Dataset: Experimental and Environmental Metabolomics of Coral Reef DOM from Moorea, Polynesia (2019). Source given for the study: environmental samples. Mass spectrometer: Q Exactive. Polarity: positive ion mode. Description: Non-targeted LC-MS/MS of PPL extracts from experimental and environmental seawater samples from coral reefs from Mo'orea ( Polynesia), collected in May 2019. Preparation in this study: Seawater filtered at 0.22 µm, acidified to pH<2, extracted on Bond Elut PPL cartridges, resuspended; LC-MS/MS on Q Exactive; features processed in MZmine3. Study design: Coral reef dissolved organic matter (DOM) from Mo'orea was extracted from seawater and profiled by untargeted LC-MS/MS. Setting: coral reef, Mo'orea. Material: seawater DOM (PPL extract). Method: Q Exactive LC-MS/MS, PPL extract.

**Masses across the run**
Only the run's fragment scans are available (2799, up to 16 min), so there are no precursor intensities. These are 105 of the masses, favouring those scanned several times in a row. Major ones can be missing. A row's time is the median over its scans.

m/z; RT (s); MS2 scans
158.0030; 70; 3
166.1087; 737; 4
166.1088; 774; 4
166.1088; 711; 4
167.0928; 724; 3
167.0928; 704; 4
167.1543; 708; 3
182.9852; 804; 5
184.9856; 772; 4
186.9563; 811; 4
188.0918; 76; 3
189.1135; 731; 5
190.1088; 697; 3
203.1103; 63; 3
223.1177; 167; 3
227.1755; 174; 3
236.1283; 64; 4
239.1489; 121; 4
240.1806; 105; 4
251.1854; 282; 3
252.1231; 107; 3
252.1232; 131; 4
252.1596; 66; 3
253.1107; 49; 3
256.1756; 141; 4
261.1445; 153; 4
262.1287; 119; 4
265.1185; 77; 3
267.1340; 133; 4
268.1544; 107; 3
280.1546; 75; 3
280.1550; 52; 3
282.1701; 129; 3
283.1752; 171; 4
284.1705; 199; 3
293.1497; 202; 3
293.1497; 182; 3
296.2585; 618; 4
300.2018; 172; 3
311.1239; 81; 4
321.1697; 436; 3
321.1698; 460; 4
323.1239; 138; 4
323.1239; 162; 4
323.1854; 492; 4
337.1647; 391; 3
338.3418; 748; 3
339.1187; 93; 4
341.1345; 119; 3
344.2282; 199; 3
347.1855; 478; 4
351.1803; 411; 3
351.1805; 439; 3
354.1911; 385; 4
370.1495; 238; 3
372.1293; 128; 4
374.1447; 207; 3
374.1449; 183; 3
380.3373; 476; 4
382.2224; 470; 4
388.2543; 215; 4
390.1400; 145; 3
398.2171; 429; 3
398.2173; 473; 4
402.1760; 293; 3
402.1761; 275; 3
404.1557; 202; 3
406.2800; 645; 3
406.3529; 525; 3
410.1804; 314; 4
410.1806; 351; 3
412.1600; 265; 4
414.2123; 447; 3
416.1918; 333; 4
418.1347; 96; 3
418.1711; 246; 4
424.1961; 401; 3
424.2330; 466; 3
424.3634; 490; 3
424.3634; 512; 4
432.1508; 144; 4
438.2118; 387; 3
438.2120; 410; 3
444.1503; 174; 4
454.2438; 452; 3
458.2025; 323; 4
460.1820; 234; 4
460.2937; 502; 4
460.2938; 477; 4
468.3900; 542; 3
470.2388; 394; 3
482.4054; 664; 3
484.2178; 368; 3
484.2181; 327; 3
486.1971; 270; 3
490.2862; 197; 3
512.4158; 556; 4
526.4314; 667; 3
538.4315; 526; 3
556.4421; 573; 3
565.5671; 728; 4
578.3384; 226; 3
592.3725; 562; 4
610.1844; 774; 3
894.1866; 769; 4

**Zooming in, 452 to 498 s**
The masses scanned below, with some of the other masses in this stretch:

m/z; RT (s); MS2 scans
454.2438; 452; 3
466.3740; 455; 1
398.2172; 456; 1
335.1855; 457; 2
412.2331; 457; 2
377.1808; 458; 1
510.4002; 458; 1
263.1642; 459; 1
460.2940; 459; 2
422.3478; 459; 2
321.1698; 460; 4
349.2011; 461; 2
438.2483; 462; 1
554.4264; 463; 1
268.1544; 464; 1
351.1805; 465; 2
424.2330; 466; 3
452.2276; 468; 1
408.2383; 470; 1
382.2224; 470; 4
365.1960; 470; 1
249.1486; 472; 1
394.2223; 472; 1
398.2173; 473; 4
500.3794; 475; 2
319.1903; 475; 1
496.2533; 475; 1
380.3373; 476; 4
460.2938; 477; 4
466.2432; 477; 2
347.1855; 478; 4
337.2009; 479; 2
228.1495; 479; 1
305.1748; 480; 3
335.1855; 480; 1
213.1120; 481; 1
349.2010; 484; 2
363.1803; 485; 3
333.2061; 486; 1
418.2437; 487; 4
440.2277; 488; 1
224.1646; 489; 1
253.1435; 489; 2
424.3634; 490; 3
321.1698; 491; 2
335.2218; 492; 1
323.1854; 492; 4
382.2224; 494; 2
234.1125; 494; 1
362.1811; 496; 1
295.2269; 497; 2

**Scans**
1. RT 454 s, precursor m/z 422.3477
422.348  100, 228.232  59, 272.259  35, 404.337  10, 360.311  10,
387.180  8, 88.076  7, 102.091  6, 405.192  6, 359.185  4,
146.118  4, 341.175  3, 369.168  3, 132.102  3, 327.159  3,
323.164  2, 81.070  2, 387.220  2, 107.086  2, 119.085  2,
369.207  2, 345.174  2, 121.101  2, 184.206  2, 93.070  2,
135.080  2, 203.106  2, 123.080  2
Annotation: Ion C22H48NO6+, likely [M+H]+ of C22H47NO6; structure open.
Assigned peaks: 422.348 = C22H48NO6+ precursor; 404.337 = C22H46NO5+; 360.311 = C20H42NO4+; 272.259 = C16H34NO2+; 228.232 = C14H30NO+; 146.118 = C7H16NO2+; 132.102 = C6H14NO2+; 102.091 = C5H12NO+; 88.076 = C4H10NO+

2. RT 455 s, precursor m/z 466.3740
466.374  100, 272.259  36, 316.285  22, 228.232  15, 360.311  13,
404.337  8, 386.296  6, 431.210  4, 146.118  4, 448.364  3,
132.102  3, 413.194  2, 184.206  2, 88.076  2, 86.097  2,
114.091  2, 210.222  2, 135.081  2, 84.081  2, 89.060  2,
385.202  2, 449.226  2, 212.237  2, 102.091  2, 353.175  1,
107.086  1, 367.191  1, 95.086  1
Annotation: Ion formula probably C24H52NO7+.
Assigned peaks: 466.374 = C24H52NO7+ precursor; 448.364 = C24H50NO6+; 404.337 = C22H46NO5+; 360.311 = C20H42NO4+; 316.285 = C18H38NO3+; 272.259 = C16H34NO2+; 228.232 = C14H30NO+; 212.237 = C14H30N+; 210.222 = C14H28N+; 184.206 = C12H26N+; 146.118 = C7H16NO2+; 135.081 = C9H11O+; 132.102 = C6H14NO2+; 114.091 = C6H12NO+; 102.091 = C5H12NO+; 88.076 = C4H10NO+; 86.097 = C5H12N+; 84.081 = C5H10N+

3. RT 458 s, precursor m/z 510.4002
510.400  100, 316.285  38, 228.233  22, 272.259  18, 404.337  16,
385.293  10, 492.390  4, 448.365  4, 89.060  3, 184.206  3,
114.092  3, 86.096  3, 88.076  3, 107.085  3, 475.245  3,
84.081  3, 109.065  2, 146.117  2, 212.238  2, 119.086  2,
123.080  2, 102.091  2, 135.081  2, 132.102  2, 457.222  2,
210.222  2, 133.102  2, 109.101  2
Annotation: Ion C26H56NO8+, likely [M+H]+ of C26H55NO8; structure open. A better scan would help confirm this.
Assigned peaks: 510.400 = C26H56NO8+ precursor; 492.390 = C26H54NO7+; 448.365 = C24H50NO6+; 404.337 = C22H46NO5+; 316.285 = C18H38NO3+; 272.259 = C16H34NO2+; 228.233 = C14H30NO+; 212.238 = C14H30N+; 210.222 = C14H28N+; 184.206 = C12H26N+; 146.117 = C7H16NO2+; 135.081 = C9H11O+; 133.102 = C10H13+; 132.102 = C6H14NO2+; 123.080 = C8H11O+; 119.086 = C9H11+; 114.092 = C6H12NO+; 109.101 = C8H13+; 109.065 = C7H9O+; 107.085 = C8H11+; 102.091 = C5H12NO+; 89.060 = C4H9O2+; 88.076 = C4H10NO+; 86.096 = C5H12N+; 84.081 = C5H10N+
Candidates for C26H55NO8 [M+H]+, with the chance of each: CCCCCCCCCCN(CCOCCOCCOCCO)CCOCCOCCOCCO 0.31; not listed 0.69

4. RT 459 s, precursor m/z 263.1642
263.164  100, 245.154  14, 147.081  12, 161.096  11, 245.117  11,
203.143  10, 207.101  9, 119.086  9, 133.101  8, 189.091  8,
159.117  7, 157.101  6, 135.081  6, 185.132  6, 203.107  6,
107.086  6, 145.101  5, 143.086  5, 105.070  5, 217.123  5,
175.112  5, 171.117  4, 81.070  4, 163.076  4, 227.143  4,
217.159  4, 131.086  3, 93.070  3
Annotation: Level 3: related to the [M+H]+ ion of parthenolide, C=C1C(=O)OC2C1CCC(C)=CCCC1(C)OC21, with +CH2 (+14.0157 Da). (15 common, 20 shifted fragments) So [M+H]+ of C16H22O3. The formula is firmer than the structure.
Assigned peaks: 263.164 = C16H23O3+ precursor; 245.154 = C16H21O2+; 227.143 = C16H19O+; 217.159 = C15H21O+; 217.123 = C14H17O2+; 203.143 = C14H19O+; 203.107 = C13H15O2+; 189.091 = C12H13O2+; 185.132 = C14H17+; 175.112 = C12H15O+; 171.117 = C13H15+; 161.096 = C11H13O+; 159.117 = C12H15+; 157.101 = C12H13+; 147.081 = C10H11O+; 145.101 = C11H13+; 143.086 = C11H11+; 135.081 = C9H11O+; 133.101 = C10H13+; 131.086 = C10H11+; 119.086 = C9H11+; 107.086 = C8H11+; 105.070 = C8H9+; 93.070 = C7H9+; 81.070 = C6H9+

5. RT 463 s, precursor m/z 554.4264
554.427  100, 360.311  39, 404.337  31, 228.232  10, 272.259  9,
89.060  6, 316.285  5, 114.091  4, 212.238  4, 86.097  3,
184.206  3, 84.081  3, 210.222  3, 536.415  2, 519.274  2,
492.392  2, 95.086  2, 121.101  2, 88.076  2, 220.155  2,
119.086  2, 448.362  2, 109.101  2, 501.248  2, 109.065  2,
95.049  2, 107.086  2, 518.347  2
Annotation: Ion C28H60NO9+, likely [M+H]+ of C28H59NO9; structure open.
Assigned peaks: 554.427 = C28H60NO9+ precursor; 536.415 = C28H58NO8+; 404.337 = C22H46NO5+; 360.311 = C20H42NO4+; 316.285 = C18H38NO3+; 272.259 = C16H34NO2+; 228.232 = C14H30NO+; 220.155 = C10H22NO4+; 212.238 = C14H30N+; 210.222 = C14H28N+; 184.206 = C12H26N+; 121.101 = C9H13+; 119.086 = C9H11+; 114.091 = C6H12NO+; 109.101 = C8H13+; 109.065 = C7H9O+; 107.086 = C8H11+; 95.086 = C7H11+; 95.049 = C6H7O+; 89.060 = C4H9O2+; 88.076 = C4H10NO+; 86.097 = C5H12N+; 84.081 = C5H10N+
Candidates for C28H59NO9 [M+H]+, with the chance of each: CCCCCCCCCCN(CCOCCOCCOCCO)CCOCCOCCOCCOCCO (in silico) 0.21; not listed 0.79

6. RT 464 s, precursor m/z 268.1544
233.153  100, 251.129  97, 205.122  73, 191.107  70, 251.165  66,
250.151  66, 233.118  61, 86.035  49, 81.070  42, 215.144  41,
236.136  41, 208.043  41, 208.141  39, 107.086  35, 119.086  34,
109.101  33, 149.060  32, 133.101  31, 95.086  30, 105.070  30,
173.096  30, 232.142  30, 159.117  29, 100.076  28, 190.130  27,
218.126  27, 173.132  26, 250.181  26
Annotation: Ion formula probably C14H22NO4+.
Assigned peaks: 251.129 = C14H19O4+; 233.118 = C14H17O3+; 205.122 = C13H17O2+; 191.107 = C12H15O2+; 173.132 = C13H17+; 173.096 = C12H13O+; 159.117 = C12H15+; 149.060 = C9H9O2+; 133.101 = C10H13+; 119.086 = C9H11+; 109.101 = C8H13+; 107.086 = C8H11+; 105.070 = C8H9+; 95.086 = C7H11+; 81.070 = C6H9+

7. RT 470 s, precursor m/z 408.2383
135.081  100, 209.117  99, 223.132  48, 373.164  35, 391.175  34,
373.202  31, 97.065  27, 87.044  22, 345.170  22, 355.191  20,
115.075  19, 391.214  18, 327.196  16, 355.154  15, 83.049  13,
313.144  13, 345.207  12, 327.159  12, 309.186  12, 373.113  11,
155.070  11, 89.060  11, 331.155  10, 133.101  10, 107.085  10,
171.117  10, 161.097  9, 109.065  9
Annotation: Ion C22H34NO6+, likely [M+NH4]+ of C22H30O6; structure open. A better scan would help confirm this.
Assigned peaks: 373.202 = C22H29O5+; 355.191 = C22H27O4+; 345.170 = C20H25O5+; 331.155 = C19H23O5+; 327.196 = C21H27O3+; 327.159 = C20H23O4+; 313.144 = C19H21O4+; 309.186 = C21H25O2+; 223.132 = C13H19O3+; 209.117 = C12H17O3+; 171.117 = C13H15+; 161.097 = C11H13O+; 155.070 = C8H11O3+; 135.081 = C9H11O+; 133.101 = C10H13+; 115.075 = C6H11O2+; 109.065 = C7H9O+; 107.085 = C8H11+; 97.065 = C6H9O+; 87.044 = C4H7O2+; 83.049 = C5H7O+

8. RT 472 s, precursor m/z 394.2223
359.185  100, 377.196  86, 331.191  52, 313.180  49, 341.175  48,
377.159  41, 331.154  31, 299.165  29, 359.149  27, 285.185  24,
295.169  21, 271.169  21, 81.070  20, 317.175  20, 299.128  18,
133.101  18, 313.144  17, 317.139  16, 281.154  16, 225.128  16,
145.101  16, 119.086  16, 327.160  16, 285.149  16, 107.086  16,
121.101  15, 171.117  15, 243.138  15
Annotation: Ion C21H32NO6+, likely [M+NH4]+ of C21H28O6; structure open.
Assigned peaks: 377.196 = C21H29O6+; 359.185 = C21H27O5+; 341.175 = C21H25O4+; 331.191 = C20H27O4+; 331.154 = C19H23O5+; 327.160 = C20H23O4+; 317.175 = C19H25O4+; 317.139 = C18H21O5+; 313.180 = C20H25O3+; 313.144 = C19H21O4+; 299.165 = C19H23O3+; 299.128 = C18H19O4+; 295.169 = C20H23O2+; 285.185 = C19H25O2+; 285.149 = C18H21O3+; 281.154 = C19H21O2+; 271.169 = C18H23O2+; 243.138 = C16H19O2+; 171.117 = C13H15+; 145.101 = C11H13+; 133.101 = C10H13+; 121.101 = C9H13+; 119.086 = C9H11+; 107.086 = C8H11+; 81.070 = C6H9+

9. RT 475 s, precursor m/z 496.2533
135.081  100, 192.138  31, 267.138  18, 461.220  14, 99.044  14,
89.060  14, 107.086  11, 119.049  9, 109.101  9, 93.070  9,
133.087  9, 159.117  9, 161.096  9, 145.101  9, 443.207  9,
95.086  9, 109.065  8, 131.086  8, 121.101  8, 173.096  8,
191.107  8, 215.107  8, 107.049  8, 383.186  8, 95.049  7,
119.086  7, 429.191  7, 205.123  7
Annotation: Composition C25H38NO9+; not identified further.
Assigned peaks: 443.207 = C25H31O7+; 429.191 = C24H29O7+; 383.186 = C23H27O5+; 267.138 = C18H19O2+; 215.107 = C14H15O2+; 205.123 = C13H17O2+; 192.138 = C12H18NO+; 191.107 = C12H15O2+; 173.096 = C12H13O+; 161.096 = C11H13O+; 159.117 = C12H15+; 145.101 = C11H13+; 135.081 = C9H11O+; 133.087 = C6H13O3+; 131.086 = C10H11+; 121.101 = C9H13+; 119.086 = C9H11+; 119.049 = C8H7O+; 109.101 = C8H13+; 109.065 = C7H9O+; 107.086 = C8H11+; 107.049 = C7H7O+; 99.044 = C5H7O2+; 95.086 = C7H11+; 95.049 = C6H7O+; 93.070 = C7H9+; 89.060 = C4H9O2+

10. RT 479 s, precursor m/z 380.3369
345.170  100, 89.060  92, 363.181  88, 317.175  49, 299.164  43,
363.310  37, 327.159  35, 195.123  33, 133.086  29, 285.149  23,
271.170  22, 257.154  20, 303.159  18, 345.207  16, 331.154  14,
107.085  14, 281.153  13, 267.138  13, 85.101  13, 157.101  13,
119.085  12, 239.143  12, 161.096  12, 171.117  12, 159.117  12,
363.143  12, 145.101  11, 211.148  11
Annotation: Composition C20H46NO5+; not identified further. Some main peaks are unassigned, so the spectrum may be mixed.

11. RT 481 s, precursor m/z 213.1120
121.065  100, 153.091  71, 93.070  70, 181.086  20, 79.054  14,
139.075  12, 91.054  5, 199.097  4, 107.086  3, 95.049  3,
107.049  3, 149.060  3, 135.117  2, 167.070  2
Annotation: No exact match. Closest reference: Genipin, COC(=O)C1=COC(O)C2C(CO)=CCC12 ([M+H-H2O]+ 209.0808), shifted by +4.0313 (+H4). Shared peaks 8, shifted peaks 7. That gives C11H17O4+. Most simply four more hydrogens, position undetermined. The scaffold is a hypothesis.
Assigned peaks: 199.097 = C10H15O4+; 181.086 = C10H13O3+; 167.070 = C9H11O3+; 153.091 = C9H13O2+; 149.060 = C9H9O2+; 121.065 = C8H9O+; 107.086 = C8H11+; 107.049 = C7H7O+; 95.049 = C6H7O+; 93.070 = C7H9+; 91.054 = C7H7+; 79.054 = C6H7+

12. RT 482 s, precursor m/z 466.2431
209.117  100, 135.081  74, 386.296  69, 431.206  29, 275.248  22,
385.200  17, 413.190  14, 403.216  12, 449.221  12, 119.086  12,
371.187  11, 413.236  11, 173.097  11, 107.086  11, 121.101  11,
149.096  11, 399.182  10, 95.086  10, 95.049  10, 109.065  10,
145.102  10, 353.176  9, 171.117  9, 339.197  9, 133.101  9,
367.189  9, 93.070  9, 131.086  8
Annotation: Ion C24H36NO8+, likely [M+NH4]+ of C24H32O8; structure open.
Assigned peaks: 431.206 = C24H31O7+; 353.176 = C22H25O4+; 209.117 = C12H17O3+; 173.097 = C12H13O+; 171.117 = C13H15+; 149.096 = C10H13O+; 145.102 = C11H13+; 135.081 = C9H11O+; 133.101 = C10H13+; 131.086 = C10H11+; 121.101 = C9H13+; 119.086 = C9H11+; 109.065 = C7H9O+; 107.086 = C8H11+; 95.086 = C7H11+; 95.049 = C6H7O+; 93.070 = C7H9+

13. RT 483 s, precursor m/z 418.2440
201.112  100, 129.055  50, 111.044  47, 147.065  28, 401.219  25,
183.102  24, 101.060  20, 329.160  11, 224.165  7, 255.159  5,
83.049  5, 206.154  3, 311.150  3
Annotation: Composition C20H36NO8+; not identified further.
Assigned peaks: 329.160 = C16H25O7+; 255.159 = C14H23O4+; 224.165 = C13H22NO2+; 201.112 = C10H17O4+; 183.102 = C10H15O3+; 147.065 = C6H11O4+; 129.055 = C6H9O3+; 111.044 = C6H7O2+; 101.060 = C5H9O2+; 83.049 = C5H7O+

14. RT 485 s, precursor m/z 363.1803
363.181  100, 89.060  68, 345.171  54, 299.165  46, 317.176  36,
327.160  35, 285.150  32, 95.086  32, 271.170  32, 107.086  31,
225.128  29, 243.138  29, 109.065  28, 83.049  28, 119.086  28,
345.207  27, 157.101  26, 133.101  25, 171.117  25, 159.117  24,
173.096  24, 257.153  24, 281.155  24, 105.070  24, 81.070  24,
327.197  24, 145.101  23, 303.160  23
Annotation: Composition C20H27O6+; not identified further.
Assigned peaks: 363.181 = C20H27O6+ precursor; 345.171 = C20H25O5+; 327.160 = C20H23O4+; 317.176 = C19H25O4+; 299.165 = C19H23O3+; 285.150 = C18H21O3+; 281.155 = C19H21O2+; 271.170 = C18H23O2+; 257.153 = C17H21O2+; 243.138 = C16H19O2+; 225.128 = C16H17O+; 173.096 = C12H13O+; 171.117 = C13H15+; 159.117 = C12H15+; 157.101 = C12H13+; 145.101 = C11H13+; 133.101 = C10H13+; 119.086 = C9H11+; 109.065 = C7H9O+; 107.086 = C8H11+; 105.070 = C8H9+; 95.086 = C7H11+; 89.060 = C4H9O2+; 83.049 = C5H7O+; 81.070 = C6H9+

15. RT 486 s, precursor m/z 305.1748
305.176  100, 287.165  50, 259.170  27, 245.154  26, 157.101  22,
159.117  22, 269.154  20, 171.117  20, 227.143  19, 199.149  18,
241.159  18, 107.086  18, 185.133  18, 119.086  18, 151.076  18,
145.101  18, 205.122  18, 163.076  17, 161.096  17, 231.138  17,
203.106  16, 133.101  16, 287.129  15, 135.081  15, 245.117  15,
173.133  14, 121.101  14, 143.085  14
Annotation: Composition C18H25O4+; not identified further.
Assigned peaks: 305.176 = C18H25O4+ precursor; 287.165 = C18H23O3+; 269.154 = C18H21O2+; 259.170 = C17H23O2+; 245.154 = C16H21O2+; 245.117 = C15H17O3+; 241.159 = C17H21O+; 231.138 = C15H19O2+; 227.143 = C16H19O+; 205.122 = C13H17O2+; 203.106 = C13H15O2+; 199.149 = C15H19+; 185.133 = C14H17+; 173.133 = C13H17+; 171.117 = C13H15+; 163.076 = C10H11O2+; 161.096 = C11H13O+; 159.117 = C12H15+; 157.101 = C12H13+; 151.076 = C9H11O2+; 145.101 = C11H13+; 143.085 = C11H11+; 135.081 = C9H11O+; 133.101 = C10H13+; 121.101 = C9H13+; 119.086 = C9H11+; 107.086 = C8H11+

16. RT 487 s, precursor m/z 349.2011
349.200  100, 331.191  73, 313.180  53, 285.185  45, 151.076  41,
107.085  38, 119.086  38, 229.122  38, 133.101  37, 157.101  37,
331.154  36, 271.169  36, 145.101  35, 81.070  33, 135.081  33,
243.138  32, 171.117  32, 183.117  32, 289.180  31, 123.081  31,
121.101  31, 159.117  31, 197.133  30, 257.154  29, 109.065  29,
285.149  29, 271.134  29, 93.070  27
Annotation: Ion C20H29O5+, likely [M+H]+ of C20H28O5; structure open.
Assigned peaks: 349.200 = C20H29O5+ precursor; 331.191 = C20H27O4+; 313.180 = C20H25O3+; 289.180 = C18H25O3+; 285.185 = C19H25O2+; 285.149 = C18H21O3+; 271.169 = C18H23O2+; 271.134 = C17H19O3+; 257.154 = C17H21O2+; 243.138 = C16H19O2+; 229.122 = C15H17O2+; 197.133 = C15H17+; 183.117 = C14H15+; 171.117 = C13H15+; 159.117 = C12H15+; 157.101 = C12H13+; 151.076 = C9H11O2+; 145.101 = C11H13+; 135.081 = C9H11O+; 133.101 = C10H13+; 123.081 = C8H11O+; 121.101 = C9H13+; 119.086 = C9H11+; 109.065 = C7H9O+; 107.085 = C8H11+; 93.070 = C7H9+; 81.070 = C6H9+

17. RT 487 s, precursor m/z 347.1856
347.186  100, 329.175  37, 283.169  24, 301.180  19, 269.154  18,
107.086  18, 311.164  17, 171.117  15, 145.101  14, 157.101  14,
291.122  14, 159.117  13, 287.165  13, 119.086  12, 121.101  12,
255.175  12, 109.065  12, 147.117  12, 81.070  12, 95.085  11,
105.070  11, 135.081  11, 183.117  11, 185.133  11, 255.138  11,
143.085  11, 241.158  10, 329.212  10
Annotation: Composition C20H27O5+; not identified further.
Assigned peaks: 347.186 = C20H27O5+ precursor; 329.175 = C20H25O4+; 311.164 = C20H23O3+; 301.180 = C19H25O3+; 291.122 = C16H19O5+; 287.165 = C18H23O3+; 283.169 = C19H23O2+; 269.154 = C18H21O2+; 255.175 = C18H23O+; 255.138 = C17H19O2+; 241.158 = C17H21O+; 185.133 = C14H17+; 183.117 = C14H15+; 171.117 = C13H15+; 159.117 = C12H15+; 157.101 = C12H13+; 147.117 = C11H15+; 145.101 = C11H13+; 143.085 = C11H11+; 135.081 = C9H11O+; 121.101 = C9H13+; 119.086 = C9H11+; 109.065 = C7H9O+; 107.086 = C8H11+; 105.070 = C8H9+; 95.085 = C7H11+; 81.070 = C6H9+

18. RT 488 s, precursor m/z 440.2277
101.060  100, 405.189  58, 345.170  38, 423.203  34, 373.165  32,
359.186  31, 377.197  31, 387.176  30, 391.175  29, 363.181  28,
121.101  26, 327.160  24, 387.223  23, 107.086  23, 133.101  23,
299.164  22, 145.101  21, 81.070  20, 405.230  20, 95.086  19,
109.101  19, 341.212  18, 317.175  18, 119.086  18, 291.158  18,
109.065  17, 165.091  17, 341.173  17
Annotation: Ion C22H34NO8+, likely [M+NH4]+ of C22H30O8; structure open.
Assigned peaks: 423.203 = C22H31O8+; 391.175 = C21H27O7+; 377.197 = C21H29O6+; 373.165 = C21H25O6+; 363.181 = C20H27O6+; 359.186 = C21H27O5+; 345.170 = C20H25O5+; 327.160 = C20H23O4+; 317.175 = C19H25O4+; 299.164 = C19H23O3+; 165.091 = C10H13O2+; 145.101 = C11H13+; 133.101 = C10H13+; 121.101 = C9H13+; 119.086 = C9H11+; 109.101 = C8H13+; 109.065 = C7H9O+; 107.086 = C8H11+; 101.060 = C5H9O2+; 95.086 = C7H11+; 81.070 = C6H9+

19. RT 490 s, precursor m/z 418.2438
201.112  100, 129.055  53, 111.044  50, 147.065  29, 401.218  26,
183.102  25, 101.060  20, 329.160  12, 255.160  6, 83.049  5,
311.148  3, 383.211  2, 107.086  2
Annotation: Composition C20H36NO8+; not identified further.
Assigned peaks: 401.218 = C20H33O8+; 329.160 = C16H25O7+; 255.160 = C14H23O4+; 201.112 = C10H17O4+; 183.102 = C10H15O3+; 147.065 = C6H11O4+; 129.055 = C6H9O3+; 111.044 = C6H7O2+; 101.060 = C5H9O2+; 83.049 = C5H7O+

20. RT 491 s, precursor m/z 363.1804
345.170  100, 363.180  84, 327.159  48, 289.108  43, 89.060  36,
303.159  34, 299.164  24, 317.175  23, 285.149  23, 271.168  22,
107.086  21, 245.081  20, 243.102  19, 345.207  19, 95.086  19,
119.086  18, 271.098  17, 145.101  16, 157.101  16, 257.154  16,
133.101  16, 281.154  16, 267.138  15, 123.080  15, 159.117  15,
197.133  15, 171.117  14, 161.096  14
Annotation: Composition C20H27O6+; not identified further.
Assigned peaks: 363.180 = C20H27O6+ precursor; 345.170 = C20H25O5+; 327.159 = C20H23O4+; 317.175 = C19H25O4+; 303.159 = C18H23O4+; 299.164 = C19H23O3+; 289.108 = C16H17O5+; 285.149 = C18H21O3+; 281.154 = C19H21O2+; 271.168 = C18H23O2+; 267.138 = C18H19O2+; 257.154 = C17H21O2+; 245.081 = C14H13O4+; 243.102 = C15H15O3+; 197.133 = C15H17+; 171.117 = C13H15+; 161.096 = C11H13O+; 159.117 = C12H15+; 157.101 = C12H13+; 145.101 = C11H13+; 133.101 = C10H13+; 123.080 = C8H11O+; 119.086 = C9H11+; 107.086 = C8H11+; 95.086 = C7H11+; 89.060 = C4H9O2+

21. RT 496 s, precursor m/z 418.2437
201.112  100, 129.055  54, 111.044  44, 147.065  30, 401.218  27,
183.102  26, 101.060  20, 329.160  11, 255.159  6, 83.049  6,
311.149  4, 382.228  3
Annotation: Composition C20H36NO8+; not identified further.
Assigned peaks: 401.218 = C20H33O8+; 329.160 = C16H25O7+; 255.159 = C14H23O4+; 201.112 = C10H17O4+; 183.102 = C10H15O3+; 147.065 = C6H11O4+; 129.055 = C6H9O3+; 111.044 = C6H7O2+; 101.060 = C5H9O2+; 83.049 = C5H7O+

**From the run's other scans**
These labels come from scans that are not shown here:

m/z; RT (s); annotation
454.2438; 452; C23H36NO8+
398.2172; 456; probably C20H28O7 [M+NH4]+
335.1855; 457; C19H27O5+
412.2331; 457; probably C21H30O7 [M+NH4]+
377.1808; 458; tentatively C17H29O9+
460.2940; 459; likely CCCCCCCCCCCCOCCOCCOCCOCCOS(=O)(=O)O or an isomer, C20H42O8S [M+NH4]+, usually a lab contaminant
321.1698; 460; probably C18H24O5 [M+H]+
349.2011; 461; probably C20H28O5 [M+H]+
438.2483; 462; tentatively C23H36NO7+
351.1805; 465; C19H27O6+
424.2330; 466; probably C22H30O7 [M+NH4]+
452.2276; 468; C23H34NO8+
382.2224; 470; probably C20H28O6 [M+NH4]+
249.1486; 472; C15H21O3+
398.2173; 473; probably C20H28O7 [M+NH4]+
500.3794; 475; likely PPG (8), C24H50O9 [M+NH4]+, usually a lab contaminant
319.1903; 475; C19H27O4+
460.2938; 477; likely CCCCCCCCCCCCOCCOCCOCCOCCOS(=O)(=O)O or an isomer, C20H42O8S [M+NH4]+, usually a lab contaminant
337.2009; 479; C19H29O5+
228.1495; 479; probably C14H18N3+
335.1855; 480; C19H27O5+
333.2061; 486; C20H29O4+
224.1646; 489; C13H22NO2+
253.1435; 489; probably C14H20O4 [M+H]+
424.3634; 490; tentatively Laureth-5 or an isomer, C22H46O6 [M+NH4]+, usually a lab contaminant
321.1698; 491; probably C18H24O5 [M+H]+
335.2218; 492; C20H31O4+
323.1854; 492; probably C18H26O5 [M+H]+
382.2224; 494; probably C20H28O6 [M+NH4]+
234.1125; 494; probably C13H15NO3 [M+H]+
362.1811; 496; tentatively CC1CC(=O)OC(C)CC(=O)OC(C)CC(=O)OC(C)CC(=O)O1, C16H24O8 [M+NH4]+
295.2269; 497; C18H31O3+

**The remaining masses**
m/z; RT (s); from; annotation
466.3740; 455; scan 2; tentatively C24H52NO7+, in a PEG-type series, so probably a contaminant
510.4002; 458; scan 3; probably C26H55NO8 [M+H]+, in a PEG-type series, so probably a contaminant
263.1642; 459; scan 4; probably C16H22O3 [M+H]+
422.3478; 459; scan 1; probably C22H47NO6 [M+H]+, in a PEG-type series, so probably a contaminant
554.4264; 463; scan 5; probably C28H59NO9 [M+H]+, in a PEG-type series, so probably a contaminant
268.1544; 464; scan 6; tentatively C14H22NO4+
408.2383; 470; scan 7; probably C22H30O6 [M+NH4]+
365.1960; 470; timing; probably [M+H]+ of the molecule that gives 382.2224 (C20H28O6)
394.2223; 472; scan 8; probably C21H28O6 [M+NH4]+
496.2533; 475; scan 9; C25H38NO9+
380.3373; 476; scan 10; probably C20H46NO5+ (the spectrum may be mixed), in a PEG-type series, so probably a contaminant
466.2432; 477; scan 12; probably C24H32O8 [M+NH4]+
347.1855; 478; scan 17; C20H27O5+
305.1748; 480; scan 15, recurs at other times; C18H25O4+ (perhaps background, or a peak's tail)
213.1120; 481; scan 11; C11H17O4+
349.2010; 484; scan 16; probably C20H28O5 [M+H]+
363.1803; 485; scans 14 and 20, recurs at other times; C20H27O6+ (perhaps background, or a peak's tail)
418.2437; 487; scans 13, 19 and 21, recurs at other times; C20H36NO8+ (perhaps background, or a peak's tail)
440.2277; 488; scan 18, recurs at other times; probably C22H30O8 [M+NH4]+ (perhaps background, or a peak's tail)

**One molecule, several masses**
- At 470 s, 2 masses probably come from one molecule, C20H28O6: 382.2224 [M+NH4]+ and 365.1960 [M+H]+.